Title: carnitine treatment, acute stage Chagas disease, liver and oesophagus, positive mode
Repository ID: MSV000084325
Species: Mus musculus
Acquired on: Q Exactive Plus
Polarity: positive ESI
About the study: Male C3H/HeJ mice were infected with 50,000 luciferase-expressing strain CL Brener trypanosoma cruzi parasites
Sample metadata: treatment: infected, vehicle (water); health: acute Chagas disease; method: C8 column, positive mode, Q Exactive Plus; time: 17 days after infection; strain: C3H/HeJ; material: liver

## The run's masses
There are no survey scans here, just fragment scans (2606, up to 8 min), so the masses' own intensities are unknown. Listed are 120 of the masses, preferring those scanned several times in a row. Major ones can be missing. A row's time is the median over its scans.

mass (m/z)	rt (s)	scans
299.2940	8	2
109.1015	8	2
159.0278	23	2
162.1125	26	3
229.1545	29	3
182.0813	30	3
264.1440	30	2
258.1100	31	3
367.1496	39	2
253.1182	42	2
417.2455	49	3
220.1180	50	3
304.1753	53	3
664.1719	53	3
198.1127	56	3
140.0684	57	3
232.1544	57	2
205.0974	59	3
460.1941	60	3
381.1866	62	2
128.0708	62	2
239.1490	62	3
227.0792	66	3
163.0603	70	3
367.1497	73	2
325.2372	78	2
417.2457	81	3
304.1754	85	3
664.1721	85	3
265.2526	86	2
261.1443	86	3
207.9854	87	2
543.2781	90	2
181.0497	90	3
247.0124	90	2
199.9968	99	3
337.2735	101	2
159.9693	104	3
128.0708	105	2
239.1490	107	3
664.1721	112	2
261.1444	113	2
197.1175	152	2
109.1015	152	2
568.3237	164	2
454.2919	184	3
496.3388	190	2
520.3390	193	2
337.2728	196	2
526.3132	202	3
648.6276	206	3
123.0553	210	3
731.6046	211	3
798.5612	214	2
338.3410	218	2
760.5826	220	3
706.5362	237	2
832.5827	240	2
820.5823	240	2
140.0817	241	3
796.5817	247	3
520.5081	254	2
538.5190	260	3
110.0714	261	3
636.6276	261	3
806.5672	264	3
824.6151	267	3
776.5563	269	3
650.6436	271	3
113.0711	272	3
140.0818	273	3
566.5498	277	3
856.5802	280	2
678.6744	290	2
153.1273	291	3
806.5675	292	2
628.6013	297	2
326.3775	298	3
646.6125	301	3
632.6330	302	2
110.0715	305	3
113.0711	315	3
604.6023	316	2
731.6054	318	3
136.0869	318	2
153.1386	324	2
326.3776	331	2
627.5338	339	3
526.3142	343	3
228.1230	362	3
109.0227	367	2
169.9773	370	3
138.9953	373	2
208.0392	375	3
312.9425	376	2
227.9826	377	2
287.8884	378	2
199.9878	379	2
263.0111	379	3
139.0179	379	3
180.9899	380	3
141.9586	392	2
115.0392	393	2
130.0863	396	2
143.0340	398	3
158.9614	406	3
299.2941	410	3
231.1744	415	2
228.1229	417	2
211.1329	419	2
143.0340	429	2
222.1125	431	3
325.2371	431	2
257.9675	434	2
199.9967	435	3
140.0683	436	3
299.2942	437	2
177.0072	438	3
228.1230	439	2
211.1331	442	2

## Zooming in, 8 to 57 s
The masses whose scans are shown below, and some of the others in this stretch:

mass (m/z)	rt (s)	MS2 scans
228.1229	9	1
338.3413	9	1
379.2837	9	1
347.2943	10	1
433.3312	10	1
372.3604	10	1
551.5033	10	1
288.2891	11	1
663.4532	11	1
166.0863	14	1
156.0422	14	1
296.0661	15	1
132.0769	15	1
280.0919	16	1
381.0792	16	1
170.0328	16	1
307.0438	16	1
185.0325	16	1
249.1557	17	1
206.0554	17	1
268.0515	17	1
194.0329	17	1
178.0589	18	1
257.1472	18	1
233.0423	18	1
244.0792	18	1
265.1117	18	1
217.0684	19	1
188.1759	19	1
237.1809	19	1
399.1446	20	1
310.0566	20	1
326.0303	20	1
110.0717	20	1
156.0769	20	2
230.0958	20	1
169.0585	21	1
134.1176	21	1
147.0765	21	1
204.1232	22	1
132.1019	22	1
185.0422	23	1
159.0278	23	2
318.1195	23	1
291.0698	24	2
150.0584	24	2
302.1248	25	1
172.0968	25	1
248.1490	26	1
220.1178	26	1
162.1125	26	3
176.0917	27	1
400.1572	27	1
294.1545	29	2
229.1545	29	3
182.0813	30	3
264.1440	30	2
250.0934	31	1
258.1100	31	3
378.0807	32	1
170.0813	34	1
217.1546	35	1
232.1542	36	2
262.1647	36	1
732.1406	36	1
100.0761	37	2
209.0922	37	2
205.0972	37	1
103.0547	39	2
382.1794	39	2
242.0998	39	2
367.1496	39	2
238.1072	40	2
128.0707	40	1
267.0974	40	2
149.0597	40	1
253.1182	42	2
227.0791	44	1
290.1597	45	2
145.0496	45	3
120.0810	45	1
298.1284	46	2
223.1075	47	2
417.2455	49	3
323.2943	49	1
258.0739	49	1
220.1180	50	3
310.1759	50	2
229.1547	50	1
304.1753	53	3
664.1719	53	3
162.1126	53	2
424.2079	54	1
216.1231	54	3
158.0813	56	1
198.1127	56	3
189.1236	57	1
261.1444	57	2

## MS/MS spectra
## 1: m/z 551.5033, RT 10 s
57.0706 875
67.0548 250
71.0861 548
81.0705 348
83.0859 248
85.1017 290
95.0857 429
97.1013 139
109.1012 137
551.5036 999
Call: Tentative composition C35H67O4+.
Peak assignments:
551.5036 C35H67O4+ precursor
109.1012 C8H13+
97.1013 C7H13+
95.0857 C7H11+
85.1017 C6H13+
83.0859 C6H11+
81.0705 C6H9+
71.0861 C5H11+
67.0548 C5H7+
57.0706 C4H9+

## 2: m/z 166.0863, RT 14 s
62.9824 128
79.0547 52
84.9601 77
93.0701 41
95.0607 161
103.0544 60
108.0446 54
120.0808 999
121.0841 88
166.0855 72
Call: Ion C9H12NO2+, likely [M+H]+ of C9H11NO2; structure open. Estimated probability 0.90.
Ranked candidates for C9H11NO2 [M+H]+:
Phenylalanine, NC(Cc1ccccc1)C(=O)O (0.14)
2-amino-2-cyclohepta-2,4,6-trien-1-ylacetic acid, NC(C(=O)O)C1C=CC=CC=C1 (0.04)
not listed (0.82)
Peak assignments:
166.0855 C9H12NO2+ precursor
120.0808 C8H10N+
108.0446 C6H6NO+
103.0544 C8H7+
93.0701 C7H9+
79.0547 C6H7+

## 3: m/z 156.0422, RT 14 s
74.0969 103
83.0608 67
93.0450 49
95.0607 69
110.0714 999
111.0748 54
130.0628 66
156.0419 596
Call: Not annotated.

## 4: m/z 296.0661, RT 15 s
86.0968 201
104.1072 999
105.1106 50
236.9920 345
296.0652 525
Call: C8H20NO6P, seen as [M+K]+; assigned to Glycero-3-phosphocholine, C[N+](C)(C)CCOP(=O)([O-])OCC(O)CO. Estimated probability 0.95. Class: Glycerophospholipids.
Ranked candidates for C8H20NO6P [M+K]+:
Glycero-3-phosphocholine, C[N+](C)(C)CCOP(=O)([O-])OCC(O)CO (0.95)
not listed (0.05)
Peak assignments:
296.0652 C8H20KNO6P+ precursor
236.9920 C5H11KO6P+
104.1072 C5H14NO+ choline
86.0968 C5H12N+

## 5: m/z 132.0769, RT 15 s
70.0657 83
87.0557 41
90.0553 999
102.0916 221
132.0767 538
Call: Likely Creatine, CN(CC(=O)O)C(=N)N (C4H9N3O2, [M+H]+). Estimated probability 0.87. Class: Carboxylic acids and derivatives.
Ranked candidates for C4H9N3O2 [M+H]+:
Creatine, CN(CC(=O)O)C(=N)N (0.87)
not listed (0.13)
Peak assignments:
132.0767 C4H10N3O2+ precursor
90.0553 C3H8NO2+
87.0557 C3H7N2O+

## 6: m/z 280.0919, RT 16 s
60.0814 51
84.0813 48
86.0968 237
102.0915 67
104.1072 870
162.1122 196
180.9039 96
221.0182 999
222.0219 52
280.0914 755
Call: Elutes with scan 4, and the two masses fit one molecule, C8H20NO6P, as [M+K]+ there and [M+Na]+ here. C8H20NO6P, seen as [M+Na]+; assigned to Glycero-3-phosphocholine, C[N+](C)(C)CCOP(=O)([O-])OCC(O)CO. Estimated probability 0.96. Class: Glycerophospholipids.
Ranked candidates for C8H20NO6P [M+Na]+:
Glycero-3-phosphocholine, C[N+](C)(C)CCOP(=O)([O-])OCC(O)CO (0.96)
not listed (0.04)
Peak assignments:
280.0914 C8H20NNaO6P+ precursor
221.0182 C5H11NaO6P+
162.1122 C7H16NO3+
104.1072 C5H14NO+ choline
102.0915 C5H12NO+
86.0968 C5H12N+
84.0813 C5H10N+
60.0814 C3H10N+ protonated trimethylamine

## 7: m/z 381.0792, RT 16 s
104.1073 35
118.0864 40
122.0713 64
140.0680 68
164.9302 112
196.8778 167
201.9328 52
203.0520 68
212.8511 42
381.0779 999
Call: By mass alone: 122.0713 C6H8N3+, 118.0864 C5H12NO2+, 104.1073 C5H14NO+.

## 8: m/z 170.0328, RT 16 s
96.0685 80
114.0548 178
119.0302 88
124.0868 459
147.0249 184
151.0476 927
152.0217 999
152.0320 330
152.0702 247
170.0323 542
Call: Elutes with scan 5, and the two masses fit one molecule, C4H9N3O2, as [M+H]+ there and [M+K]+ here. The ion is then C4H9KN3O2+.

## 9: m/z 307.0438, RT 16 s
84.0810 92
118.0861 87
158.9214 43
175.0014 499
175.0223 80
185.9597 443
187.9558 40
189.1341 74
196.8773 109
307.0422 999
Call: Mass differences fit C5H8O4 to 175.0014. By mass alone: 84.0810 C5H10N+. Candidate ion formulas, none certain: C8H12N4O7P+, score 0.21.

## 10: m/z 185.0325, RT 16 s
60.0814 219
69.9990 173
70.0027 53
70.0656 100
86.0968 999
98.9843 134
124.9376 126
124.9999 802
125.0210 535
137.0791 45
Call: Tentative composition C5H10KN2O3+. Another ion of the same compound would help confirm this.

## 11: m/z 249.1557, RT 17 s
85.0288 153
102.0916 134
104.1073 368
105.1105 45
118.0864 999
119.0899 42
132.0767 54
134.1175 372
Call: By mass alone: 134.1175 C6H16NO2+, 118.0864 C5H12NO2+, 104.1073 C5H14NO+. Candidate ion formulas, none certain: C9H21N4O4+, score 0.18.

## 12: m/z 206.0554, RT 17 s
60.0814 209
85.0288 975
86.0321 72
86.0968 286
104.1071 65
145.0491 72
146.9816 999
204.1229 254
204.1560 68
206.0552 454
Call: [M+Na]+ of C5H14NO4P; best candidate, uncertain: Phosphocholine, C[N+](C)(C)CCOP(=O)([O-])O. Estimated probability 0.64.
Ranked candidates for C5H14NO4P [M+Na]+:
Phosphocholine, C[N+](C)(C)CCOP(=O)([O-])O (0.64)
not listed (0.36)
Peak assignments:
206.0552 C5H14NNaO4P+ precursor
146.9816 C2H5NaO4P+
104.1071 C5H14NO+
86.0968 C5H12N+
60.0814 C3H10N+

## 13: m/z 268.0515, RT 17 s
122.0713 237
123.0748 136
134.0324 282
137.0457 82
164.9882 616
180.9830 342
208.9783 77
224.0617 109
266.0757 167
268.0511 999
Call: [M+K]+ of C9H15N3O2S; best candidate, uncertain: Ergothioneine, C[N+](C)(C)C(Cc1cnc([S-])[nH]1)C(=O)O. Estimated probability 0.68. Class: Carboxylic acids and derivatives. Another ion of the same compound would help confirm this.
Peak assignments:
268.0511 C9H15KN3O2S+ precursor
224.0617 C8H15KN3S+
208.9783 C6H6KN2O2S+
180.9830 C5H6KN2OS+
164.9882 C5H6KN2S+
122.0713 C6H8N3+

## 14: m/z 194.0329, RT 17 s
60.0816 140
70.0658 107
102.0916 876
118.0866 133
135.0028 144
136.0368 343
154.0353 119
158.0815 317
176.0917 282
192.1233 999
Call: Tentative composition C6H9KN3O2+. Another ion of the same compound would help confirm this. Much of the strong signal is not assigned to this ion.

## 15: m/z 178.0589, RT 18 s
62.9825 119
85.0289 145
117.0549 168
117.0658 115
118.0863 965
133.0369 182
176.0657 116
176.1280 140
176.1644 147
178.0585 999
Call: Tentative composition C6H9N3NaO2+.

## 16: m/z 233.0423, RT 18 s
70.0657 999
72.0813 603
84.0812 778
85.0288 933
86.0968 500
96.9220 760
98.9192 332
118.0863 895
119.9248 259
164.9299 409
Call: By mass alone: 85.0288 C4H5O2+, 84.0812 C5H10N+, 72.0813 C4H10N+, 70.0657 C4H8N+.

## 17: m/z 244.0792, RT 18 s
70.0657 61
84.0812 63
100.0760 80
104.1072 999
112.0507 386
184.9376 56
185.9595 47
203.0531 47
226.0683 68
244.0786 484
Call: Ion C8H15NNaO6+, likely [M+Na]+ of C8H15NO6; structure open. Estimated probability 0.93. Class: Organooxygen compounds.
Ranked candidates for C8H15NO6 [M+Na]+:
N-acetylglucosamine, CC(=O)NC1C(O)OC(CO)C(O)C1O (0.08)
N-Acetyl-D-Mannosamine, CC(=O)NC(C=O)C(O)C(O)C(O)CO (0.07)
not listed (0.85)
Peak assignments:
244.0786 C8H15NNaO6+ precursor
226.0683 C8H13NNaO5+
203.0531 C6H12NaO6+
104.1072 C5H14NO+
100.0760 C5H10NO+
84.0812 C5H10N+
70.0657 C4H8N+

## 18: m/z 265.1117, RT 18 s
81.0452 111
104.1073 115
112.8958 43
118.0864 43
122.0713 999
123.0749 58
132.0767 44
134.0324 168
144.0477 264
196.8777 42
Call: Ion formula C12H17N4OS+; adduct and structure open. Estimated probability 1.00. Class: Diazines.
Peak assignments:
144.0477 C6H10NOS+
122.0713 C6H8N3+
81.0452 C4H5N2+

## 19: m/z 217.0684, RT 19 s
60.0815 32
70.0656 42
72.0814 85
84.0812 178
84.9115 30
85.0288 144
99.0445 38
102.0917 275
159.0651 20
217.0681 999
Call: By mass alone: 70.0656 C4H8N+.

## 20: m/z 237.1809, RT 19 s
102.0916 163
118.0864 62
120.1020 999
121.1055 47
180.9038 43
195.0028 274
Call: Tentative composition C10H25N2O4+. The call may need more than this one scan. Estimated probability 0.73.
Peak assignments:
120.1020 C5H14NO2+
118.0864 C5H12NO2+
102.0916 C5H12NO+

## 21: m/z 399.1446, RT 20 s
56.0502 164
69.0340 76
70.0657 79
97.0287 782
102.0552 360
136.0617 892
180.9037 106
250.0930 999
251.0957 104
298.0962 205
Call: C15H23N6O5S, seen as [M]+. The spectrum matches S-adenosyl-L-methionine, C[S+](CCC(N)C(=O)O)CC1OC(n2cnc3c(N)ncnc32)C(O)C1O (MSI level 2). Compound class: Nucleosides, nucleotides, and analogues > 5-deoxyribonucleosides.
Peak assignments:
298.0962 C11H16N5O3S+
250.0930 C10H12N5O3+
136.0617 C5H6N5+ protonated adenine
102.0552 C4H8NO2+
97.0287 C5H5O2+
69.0340 C4H5O+
56.0502 C3H6N+

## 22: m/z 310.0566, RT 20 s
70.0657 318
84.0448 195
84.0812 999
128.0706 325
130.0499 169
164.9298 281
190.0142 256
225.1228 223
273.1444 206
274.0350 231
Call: Tentative composition C8H17NNaO8S+. The call may need more than this one scan. Estimated probability 0.57.
Ranked candidates for C8H17NO8S [M+Na]+:
O=CC(NCCS(=O)(=O)O)C(O)C(O)C(O)CO (in silico) (0.10)
not listed (0.90)
Peak assignments:
190.0142 C4H9NNaO4S+
130.0499 C5H8NO3+
128.0706 C6H10NO2+
84.0812 C5H10N+
84.0448 C4H6NO+
70.0657 C4H8N+

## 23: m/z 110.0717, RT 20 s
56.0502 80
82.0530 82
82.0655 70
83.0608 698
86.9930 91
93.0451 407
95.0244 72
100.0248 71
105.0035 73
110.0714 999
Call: Ion C5H8N3+, likely [M+H]+ of C5H7N3; structure open. Estimated probability 0.96.
Ranked candidates for C5H7N3 [M+H]+:
2-(1H-imidazol-5-yl)ethenamine, NC=Cc1cnc[nH]1 (0.16)
not listed (0.84)
Peak assignments:
110.0714 C5H8N3+ precursor
93.0451 C5H5N2+
83.0608 C4H7N2+
56.0502 C3H6N+

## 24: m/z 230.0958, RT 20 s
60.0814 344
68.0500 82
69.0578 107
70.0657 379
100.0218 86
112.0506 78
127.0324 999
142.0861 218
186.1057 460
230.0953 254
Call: Elutes with scan 13, and together they fit one molecule, C9H15N3O2S, as [M+K]+ there and [M+H]+ here. Tentative: Ergothioneine (C9H15N3O2S, [M+H]+), C[N+](C)(C)C(Cc1c[nH]c(=S)[nH]1)C(=O)[O-], or a close isomer. (Organic acids and derivatives / Carboxylic acids and derivatives).
Peak assignments:
230.0953 C9H16N3O2S+ precursor
186.1057 C8H16N3S+
127.0324 C5H7N2S+
100.0218 C4H6NS+
68.0500 C4H6N+
60.0814 C3H10N+

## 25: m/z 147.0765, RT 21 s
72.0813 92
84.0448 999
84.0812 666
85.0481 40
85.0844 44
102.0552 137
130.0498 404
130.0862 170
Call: Likely Glutamine, NC(=O)CCC(N)C(=O)O (C5H10N2O3, [M+H]+). Estimated probability 0.89. Class: Carboxylic acids and derivatives.
Ranked candidates for C5H10N2O3 [M+H]+:
Glutamine, NC(=O)CCC(N)C(=O)O (0.89)
not listed (0.11)
Peak assignments:
130.0498 C5H8NO3+
102.0552 C4H8NO2+
84.0448 C4H6NO+
72.0813 C4H10N+

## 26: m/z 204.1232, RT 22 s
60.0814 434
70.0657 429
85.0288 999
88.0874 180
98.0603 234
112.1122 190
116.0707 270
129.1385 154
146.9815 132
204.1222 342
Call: Ion formula C9H18NO4+; adduct and structure open. Estimated probability 1.00.
Peak assignments:
204.1222 C9H18NO4+ precursor
116.0707 C5H10NO2+
112.1122 C7H14N+
98.0603 C5H8NO+
85.0288 C4H5O2+
70.0657 C4H8N+
60.0814 C3H10N+

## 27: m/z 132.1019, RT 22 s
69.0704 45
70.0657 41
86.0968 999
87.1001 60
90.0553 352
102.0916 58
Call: Ion formula C6H14NO2+; adduct and structure open. Estimated probability 1.00.
Peak assignments:
102.0916 C5H12NO+
90.0553 C3H8NO2+
86.0968 C5H12N+
70.0657 C4H8N+
69.0704 C5H9+

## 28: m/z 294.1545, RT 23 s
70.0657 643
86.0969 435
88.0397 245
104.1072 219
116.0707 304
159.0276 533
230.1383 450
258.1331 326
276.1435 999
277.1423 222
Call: Ion C12H24NO7+, likely [M+H]+ of C12H23NO7; structure open. Estimated probability 0.97.
Ranked candidates for C12H23NO7 [M+H]+:
CC(C)CC(NC(C=O)C(O)C(O)C(O)CO)C(=O)O (0.06)
CC(C)(C)C(N)C(=O)OCC(=O)C(O)C(O)C(O)CO (0.04)
not listed (0.90)
Peak assignments:
276.1435 C12H22NO6+
258.1331 C12H20NO5+
230.1383 C11H20NO4+
116.0707 C5H10NO2+
104.1072 C5H14NO+
88.0397 C3H6NO2+
86.0969 C5H12N+
70.0657 C4H8N+

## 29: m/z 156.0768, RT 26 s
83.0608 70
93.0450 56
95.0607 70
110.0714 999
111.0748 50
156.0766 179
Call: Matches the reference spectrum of histidine. Formula C6H9N3O2, ion [M+H]+, structure NC(Cc1cnc[nH]1)C(=O)O. Compound class: Organic acids and derivatives / Carboxylic acids and derivatives.
Peak assignments:
156.0766 C6H10N3O2+ precursor
110.0714 C5H8N3+ histidine immonium
95.0607 C5H7N2+
93.0450 C5H5N2+
83.0608 C4H7N2+

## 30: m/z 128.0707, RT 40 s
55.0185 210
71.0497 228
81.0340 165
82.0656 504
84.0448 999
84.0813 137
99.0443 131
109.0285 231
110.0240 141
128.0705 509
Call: Ion formula C6H10NO2+; adduct and structure open. Estimated probability 1.00.
Peak assignments:
128.0705 C6H10NO2+ precursor
99.0443 C5H7O2+
84.0813 C5H10N+
84.0448 C4H6NO+
82.0656 C5H8N+
81.0340 C5H5O+
71.0497 C4H7O+
55.0185 C3H3O+

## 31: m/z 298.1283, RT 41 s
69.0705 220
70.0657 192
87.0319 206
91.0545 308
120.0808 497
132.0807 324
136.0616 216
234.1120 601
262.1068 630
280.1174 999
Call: Ion C14H20NO6+, likely [M+H]+ of C14H19NO6; structure open. Estimated probability 0.91. Class: Carboxylic acids and derivatives.
Ranked candidates for C14H19NO6 [M+H]+:
O=C(O)C(Cc1ccccc1)NCC1(O)OCC(O)C1O (0.24)
O=C(O)C(Cc1ccccc1)NCC(=O)C(O)C(O)CO (0.19)
not listed (0.57)
Peak assignments:
280.1174 C14H18NO5+
262.1068 C14H16NO4+
234.1120 C13H16NO3+
136.0616 C4H10NO4+
132.0807 C9H10N+
120.0808 C8H10N+
91.0545 C7H7+
70.0657 C4H8N+
69.0705 C5H9+

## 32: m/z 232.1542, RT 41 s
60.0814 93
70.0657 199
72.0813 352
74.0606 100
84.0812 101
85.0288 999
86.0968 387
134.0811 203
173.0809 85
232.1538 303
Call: [M+H]+ of CAR 4:0, C11H21NO4 (rule-based lipid annotation).
Peak assignments:
232.1538 C11H22NO4+ precursor
173.0809 C8H13O4+
134.0811 C5H12NO3+
86.0968 C5H12N+
85.0288 C4H5O2+
84.0812 C5H10N+
74.0606 C3H8NO+
72.0813 C4H10N+
70.0657 C4H8N+
60.0814 C3H10N+

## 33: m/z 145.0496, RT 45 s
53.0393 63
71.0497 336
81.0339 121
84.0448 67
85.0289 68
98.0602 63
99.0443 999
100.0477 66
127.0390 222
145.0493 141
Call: Ion formula C6H9O4+; adduct and structure open. Estimated probability 1.00.
Peak assignments:
145.0493 C6H9O4+ precursor
127.0390 C6H7O3+
99.0443 C5H7O2+
85.0289 C4H5O2+
81.0339 C5H5O+
71.0497 C4H7O+
53.0393 C4H5+

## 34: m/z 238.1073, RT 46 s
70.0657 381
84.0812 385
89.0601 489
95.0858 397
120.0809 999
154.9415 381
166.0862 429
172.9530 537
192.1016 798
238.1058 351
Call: Ion C12H16NO4+, likely [M+H]+ of C12H15NO4; structure open. Estimated probability 0.95.
Ranked candidates for C12H15NO4 [M+H]+:
N-lactoyl-phenylalanine, CC(O)C(=O)NC(Cc1ccccc1)C(=O)O (0.21)
3-hydroxypropionyl phenylalanine, O=C(CCO)NC(Cc1ccccc1)C(=O)O (0.07)
not listed (0.72)
Peak assignments:
238.1058 C12H16NO4+ precursor
192.1016 C11H14NO2+
166.0862 C9H12NO2+
120.0809 C8H10N+
95.0858 C7H11+
89.0601 C4H9O2+
84.0812 C5H10N+
70.0657 C4H8N+

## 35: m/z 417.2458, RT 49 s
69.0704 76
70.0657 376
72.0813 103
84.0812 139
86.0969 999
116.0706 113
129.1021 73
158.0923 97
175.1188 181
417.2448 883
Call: Ion C17H33N6O6+, likely [M+H]+ of C17H32N6O6; structure open. Estimated probability 0.99. Class: Polypeptides.
Peak assignments:
417.2448 C17H33N6O6+ precursor
175.1188 C6H15N4O2+
158.0923 C6H12N3O2+
129.1021 C6H13N2O+
116.0706 C5H10NO2+
86.0969 C5H12N+
84.0812 C5H10N+
72.0813 C4H10N+
70.0657 C4H8N+
69.0704 C5H9+

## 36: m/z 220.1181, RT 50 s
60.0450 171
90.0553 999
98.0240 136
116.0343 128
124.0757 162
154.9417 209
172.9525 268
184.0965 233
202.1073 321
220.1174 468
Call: Level 3: C9H17NO5 | [M+H]+ | pantothenic acid or isomer | CC(C)(CO)C(O)C(=O)NCCC(=O)O. Class: Organic oxygen compounds > Organooxygen compounds.
Peak assignments:
220.1174 C9H18NO5+ precursor
202.1073 C9H16NO4+
184.0965 C9H14NO3+
124.0757 C7H10NO+
116.0343 C4H6NO3+
98.0240 C4H4NO2+
90.0553 C3H8NO2+

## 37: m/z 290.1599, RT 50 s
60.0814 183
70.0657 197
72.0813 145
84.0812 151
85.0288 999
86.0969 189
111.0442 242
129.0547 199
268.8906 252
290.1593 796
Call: [M+H]+ of CAR 6:1;O2, C13H23NO6 (rule-based lipid annotation).
Peak assignments:
290.1593 C13H24NO6+ precursor
129.0547 C6H9O3+
111.0442 C6H7O2+
86.0969 C5H12N+
85.0288 C4H5O2+
84.0812 C5H10N+
72.0813 C4H10N+
70.0657 C4H8N+
60.0814 C3H10N+

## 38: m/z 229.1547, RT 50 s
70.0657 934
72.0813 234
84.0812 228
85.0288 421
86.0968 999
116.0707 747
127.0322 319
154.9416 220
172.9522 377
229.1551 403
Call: Ion formula C11H21N2O3+; adduct and structure open. Estimated probability 0.96. Class: Carboxylic acids and derivatives.
Ranked candidates for C11H20N2O3 [M+H]+:
Leucylproline, CC(C)CC(N)C(=O)N1CCCC1C(=O)O (0.16)
not listed (0.84)
Peak assignments:
229.1551 C11H21N2O3+ precursor
116.0707 C5H10NO2+
86.0968 C5H12N+
85.0288 C4H5O2+
84.0812 C5H10N+
72.0813 C4H10N+
70.0657 C4H8N+

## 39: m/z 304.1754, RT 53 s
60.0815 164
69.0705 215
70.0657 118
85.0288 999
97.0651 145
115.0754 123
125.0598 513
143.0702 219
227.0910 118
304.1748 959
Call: CAR 7:1;O2, C14H25NO6, [M+H]+; acylcarnitine by its class-specific fragments.
Peak assignments:
304.1748 C14H26NO6+ precursor
227.0910 C11H15O5+
143.0702 C7H11O3+
125.0598 C7H9O2+
115.0754 C6H11O2+
97.0651 C6H9O+
85.0288 C4H5O2+
70.0657 C4H8N+
69.0705 C5H9+
60.0815 C3H10N+

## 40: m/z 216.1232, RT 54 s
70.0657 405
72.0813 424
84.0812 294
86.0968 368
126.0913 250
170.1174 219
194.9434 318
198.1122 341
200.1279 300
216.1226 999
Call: Ion C10H18NO4+, likely [M+H]+ of C10H17NO4; structure open. Estimated probability 0.82.
Ranked candidates for C10H17NO4 [M+H]+:
1-(2-hydroxy-3-methylbutanoyl)pyrrolidine-2-carboxylic acid, CC(C)C(O)C(=O)N1CCCC1C(=O)O (0.07)
3-methyl-2-(4-oxopentanoylamino)butanoic acid, CC(=O)CCC(=O)NC(C(=O)O)C(C)C (0.03)
not listed (0.90)
Peak assignments:
216.1226 C10H18NO4+ precursor
198.1122 C10H16NO3+
170.1174 C9H16NO2+
126.0913 C7H12NO+
86.0968 C5H12N+
84.0812 C5H10N+
72.0813 C4H10N+
70.0657 C4H8N+

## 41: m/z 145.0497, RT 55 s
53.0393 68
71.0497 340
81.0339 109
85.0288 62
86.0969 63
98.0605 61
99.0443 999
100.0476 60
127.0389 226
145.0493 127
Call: Ion formula C6H9O4+; adduct and structure open. Estimated probability 1.00.
Peak assignments:
145.0493 C6H9O4+ precursor
127.0389 C6H7O3+
99.0443 C5H7O2+
85.0288 C4H5O2+
81.0339 C5H5O+
71.0497 C4H7O+
53.0393 C4H5+

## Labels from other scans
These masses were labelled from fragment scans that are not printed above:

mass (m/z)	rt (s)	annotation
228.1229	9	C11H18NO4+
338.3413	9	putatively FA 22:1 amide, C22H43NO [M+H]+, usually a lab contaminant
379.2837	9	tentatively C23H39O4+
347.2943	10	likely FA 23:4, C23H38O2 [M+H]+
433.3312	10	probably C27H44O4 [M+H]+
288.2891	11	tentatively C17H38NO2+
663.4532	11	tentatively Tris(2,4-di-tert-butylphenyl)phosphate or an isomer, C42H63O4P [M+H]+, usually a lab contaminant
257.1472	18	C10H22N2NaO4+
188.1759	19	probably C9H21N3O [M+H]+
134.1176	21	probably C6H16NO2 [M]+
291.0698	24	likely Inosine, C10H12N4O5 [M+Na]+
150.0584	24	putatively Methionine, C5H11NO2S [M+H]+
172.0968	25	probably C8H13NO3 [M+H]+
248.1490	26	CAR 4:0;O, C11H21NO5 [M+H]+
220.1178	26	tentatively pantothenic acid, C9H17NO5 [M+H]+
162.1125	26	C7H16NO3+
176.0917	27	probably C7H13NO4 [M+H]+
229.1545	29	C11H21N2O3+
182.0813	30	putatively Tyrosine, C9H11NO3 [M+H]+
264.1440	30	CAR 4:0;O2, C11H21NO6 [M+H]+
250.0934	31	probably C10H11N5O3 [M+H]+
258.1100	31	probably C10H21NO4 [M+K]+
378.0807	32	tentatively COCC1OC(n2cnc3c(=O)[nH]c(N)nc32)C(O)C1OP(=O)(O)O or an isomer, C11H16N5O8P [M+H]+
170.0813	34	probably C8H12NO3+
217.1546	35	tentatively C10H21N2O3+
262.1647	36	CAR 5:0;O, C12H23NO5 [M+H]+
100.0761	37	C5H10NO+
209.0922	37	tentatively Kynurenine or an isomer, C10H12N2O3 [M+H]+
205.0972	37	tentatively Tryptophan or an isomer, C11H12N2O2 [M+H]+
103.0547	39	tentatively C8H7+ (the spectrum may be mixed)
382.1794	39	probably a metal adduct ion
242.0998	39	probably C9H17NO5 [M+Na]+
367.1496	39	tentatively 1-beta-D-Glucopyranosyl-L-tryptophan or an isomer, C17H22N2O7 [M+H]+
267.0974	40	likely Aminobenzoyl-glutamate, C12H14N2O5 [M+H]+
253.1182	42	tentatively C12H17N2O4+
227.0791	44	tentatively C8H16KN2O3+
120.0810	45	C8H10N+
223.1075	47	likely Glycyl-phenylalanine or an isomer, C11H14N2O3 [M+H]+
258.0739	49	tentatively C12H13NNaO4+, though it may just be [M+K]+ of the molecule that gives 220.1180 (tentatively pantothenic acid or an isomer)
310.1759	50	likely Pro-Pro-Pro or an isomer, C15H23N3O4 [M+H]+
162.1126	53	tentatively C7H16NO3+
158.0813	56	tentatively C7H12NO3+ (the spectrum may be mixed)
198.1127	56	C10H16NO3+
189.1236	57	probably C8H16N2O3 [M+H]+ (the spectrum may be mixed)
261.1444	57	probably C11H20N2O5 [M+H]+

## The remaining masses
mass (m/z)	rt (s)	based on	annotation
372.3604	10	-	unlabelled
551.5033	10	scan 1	tentatively C35H67O4+
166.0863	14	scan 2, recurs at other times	probably C9H11NO2 [M+H]+ (perhaps background, or a peak's tail)
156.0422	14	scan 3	unlabelled
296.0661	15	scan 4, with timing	probably [M+K]+ of the molecule that gives 280.0919 (Glycero-3-phosphocholine)
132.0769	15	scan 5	likely Creatine, C4H9N3O2 [M+H]+
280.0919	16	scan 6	Glycero-3-phosphocholine, C8H20NO6P [M+Na]+
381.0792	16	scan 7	unlabelled
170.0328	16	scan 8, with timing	probably [M+K]+ of the molecule that gives 132.0769 (likely Creatine)
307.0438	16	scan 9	unlabelled
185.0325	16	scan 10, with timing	probably [M+K]+ of the molecule that gives 147.0765 (likely Glutamine)
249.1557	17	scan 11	unlabelled
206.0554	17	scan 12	tentatively Phosphocholine, C5H14NO4P [M+Na]+
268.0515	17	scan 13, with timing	probably [M+K]+ of the molecule that gives 230.0958 (tentatively Ergothioneine or an isomer)
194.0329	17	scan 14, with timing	probably [M+K]+ of the molecule that gives 156.0769 (putatively histidine)
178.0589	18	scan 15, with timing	probably [M+Na]+ of the molecule that gives 156.0769 (putatively histidine)
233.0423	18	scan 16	unlabelled
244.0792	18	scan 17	probably C8H15NO6 [M+Na]+
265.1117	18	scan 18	C12H17N4OS+
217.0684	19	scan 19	unlabelled
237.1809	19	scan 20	tentatively C10H25N2O4+
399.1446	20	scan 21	putatively S-adenosyl-L-methionine, C15H23N6O5S [M]+
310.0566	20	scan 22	tentatively C8H17NNaO8S+
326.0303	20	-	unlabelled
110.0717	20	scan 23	probably C5H7N3 [M+H]+
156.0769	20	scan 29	putatively histidine, C6H9N3O2 [M+H]+
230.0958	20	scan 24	tentatively Ergothioneine or an isomer, C9H15N3O2S [M+H]+
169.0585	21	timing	probably [M+Na]+ of the molecule that gives 147.0765 (likely Glutamine)
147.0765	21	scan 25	likely Glutamine, C5H10N2O3 [M+H]+
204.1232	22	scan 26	C9H18NO4+
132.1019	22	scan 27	C6H14NO2+
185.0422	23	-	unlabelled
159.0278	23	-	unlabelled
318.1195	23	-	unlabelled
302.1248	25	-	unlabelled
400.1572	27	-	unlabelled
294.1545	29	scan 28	probably C12H23NO7 [M+H]+
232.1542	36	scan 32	CAR 4:0, C11H21NO4 [M+H]+
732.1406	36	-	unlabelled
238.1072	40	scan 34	probably C12H15NO4 [M+H]+
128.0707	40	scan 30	C6H10NO2+
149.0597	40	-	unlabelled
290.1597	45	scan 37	CAR 6:1;O2, C13H23NO6 [M+H]+
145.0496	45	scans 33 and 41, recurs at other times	C6H9O4+ (perhaps background, or a peak's tail)
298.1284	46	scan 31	probably C14H19NO6 [M+H]+
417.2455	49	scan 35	probably C17H32N6O6 [M+H]+
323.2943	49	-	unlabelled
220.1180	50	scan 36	tentatively pantothenic acid or an isomer, C9H17NO5 [M+H]+
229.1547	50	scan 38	C11H21N2O3+
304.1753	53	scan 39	CAR 7:1;O2, C14H25NO6 [M+H]+
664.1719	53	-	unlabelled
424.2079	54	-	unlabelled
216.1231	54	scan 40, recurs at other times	probably C10H17NO4 [M+H]+ (perhaps background, or a peak's tail)

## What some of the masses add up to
- At 15 s, 2 masses probably come from one molecule, likely Creatine (C4H9N3O2): 132.0769 [M+H]+ and 170.0328 [M+K]+.
- At 16 s, 2 masses probably come from one molecule, Glycero-3-phosphocholine (C8H20NO6P): 280.0919 [M+Na]+ and 296.0661 [M+K]+.
- At 20 s, 3 masses probably come from one molecule, putatively histidine (C6H9N3O2): 156.0769 [M+H]+, 178.0589 [M+Na]+ and 194.0329 [M+K]+.
- At 20 s, 2 masses probably come from one molecule, tentatively Ergothioneine or an isomer (C9H15N3O2S): 230.0958 [M+H]+ and 268.0515 [M+K]+.
- At 21 s, 3 masses probably come from one molecule, likely Glutamine (C5H10N2O3): 147.0765 [M+H]+, 169.0585 [M+Na]+ and 185.0325 [M+K]+.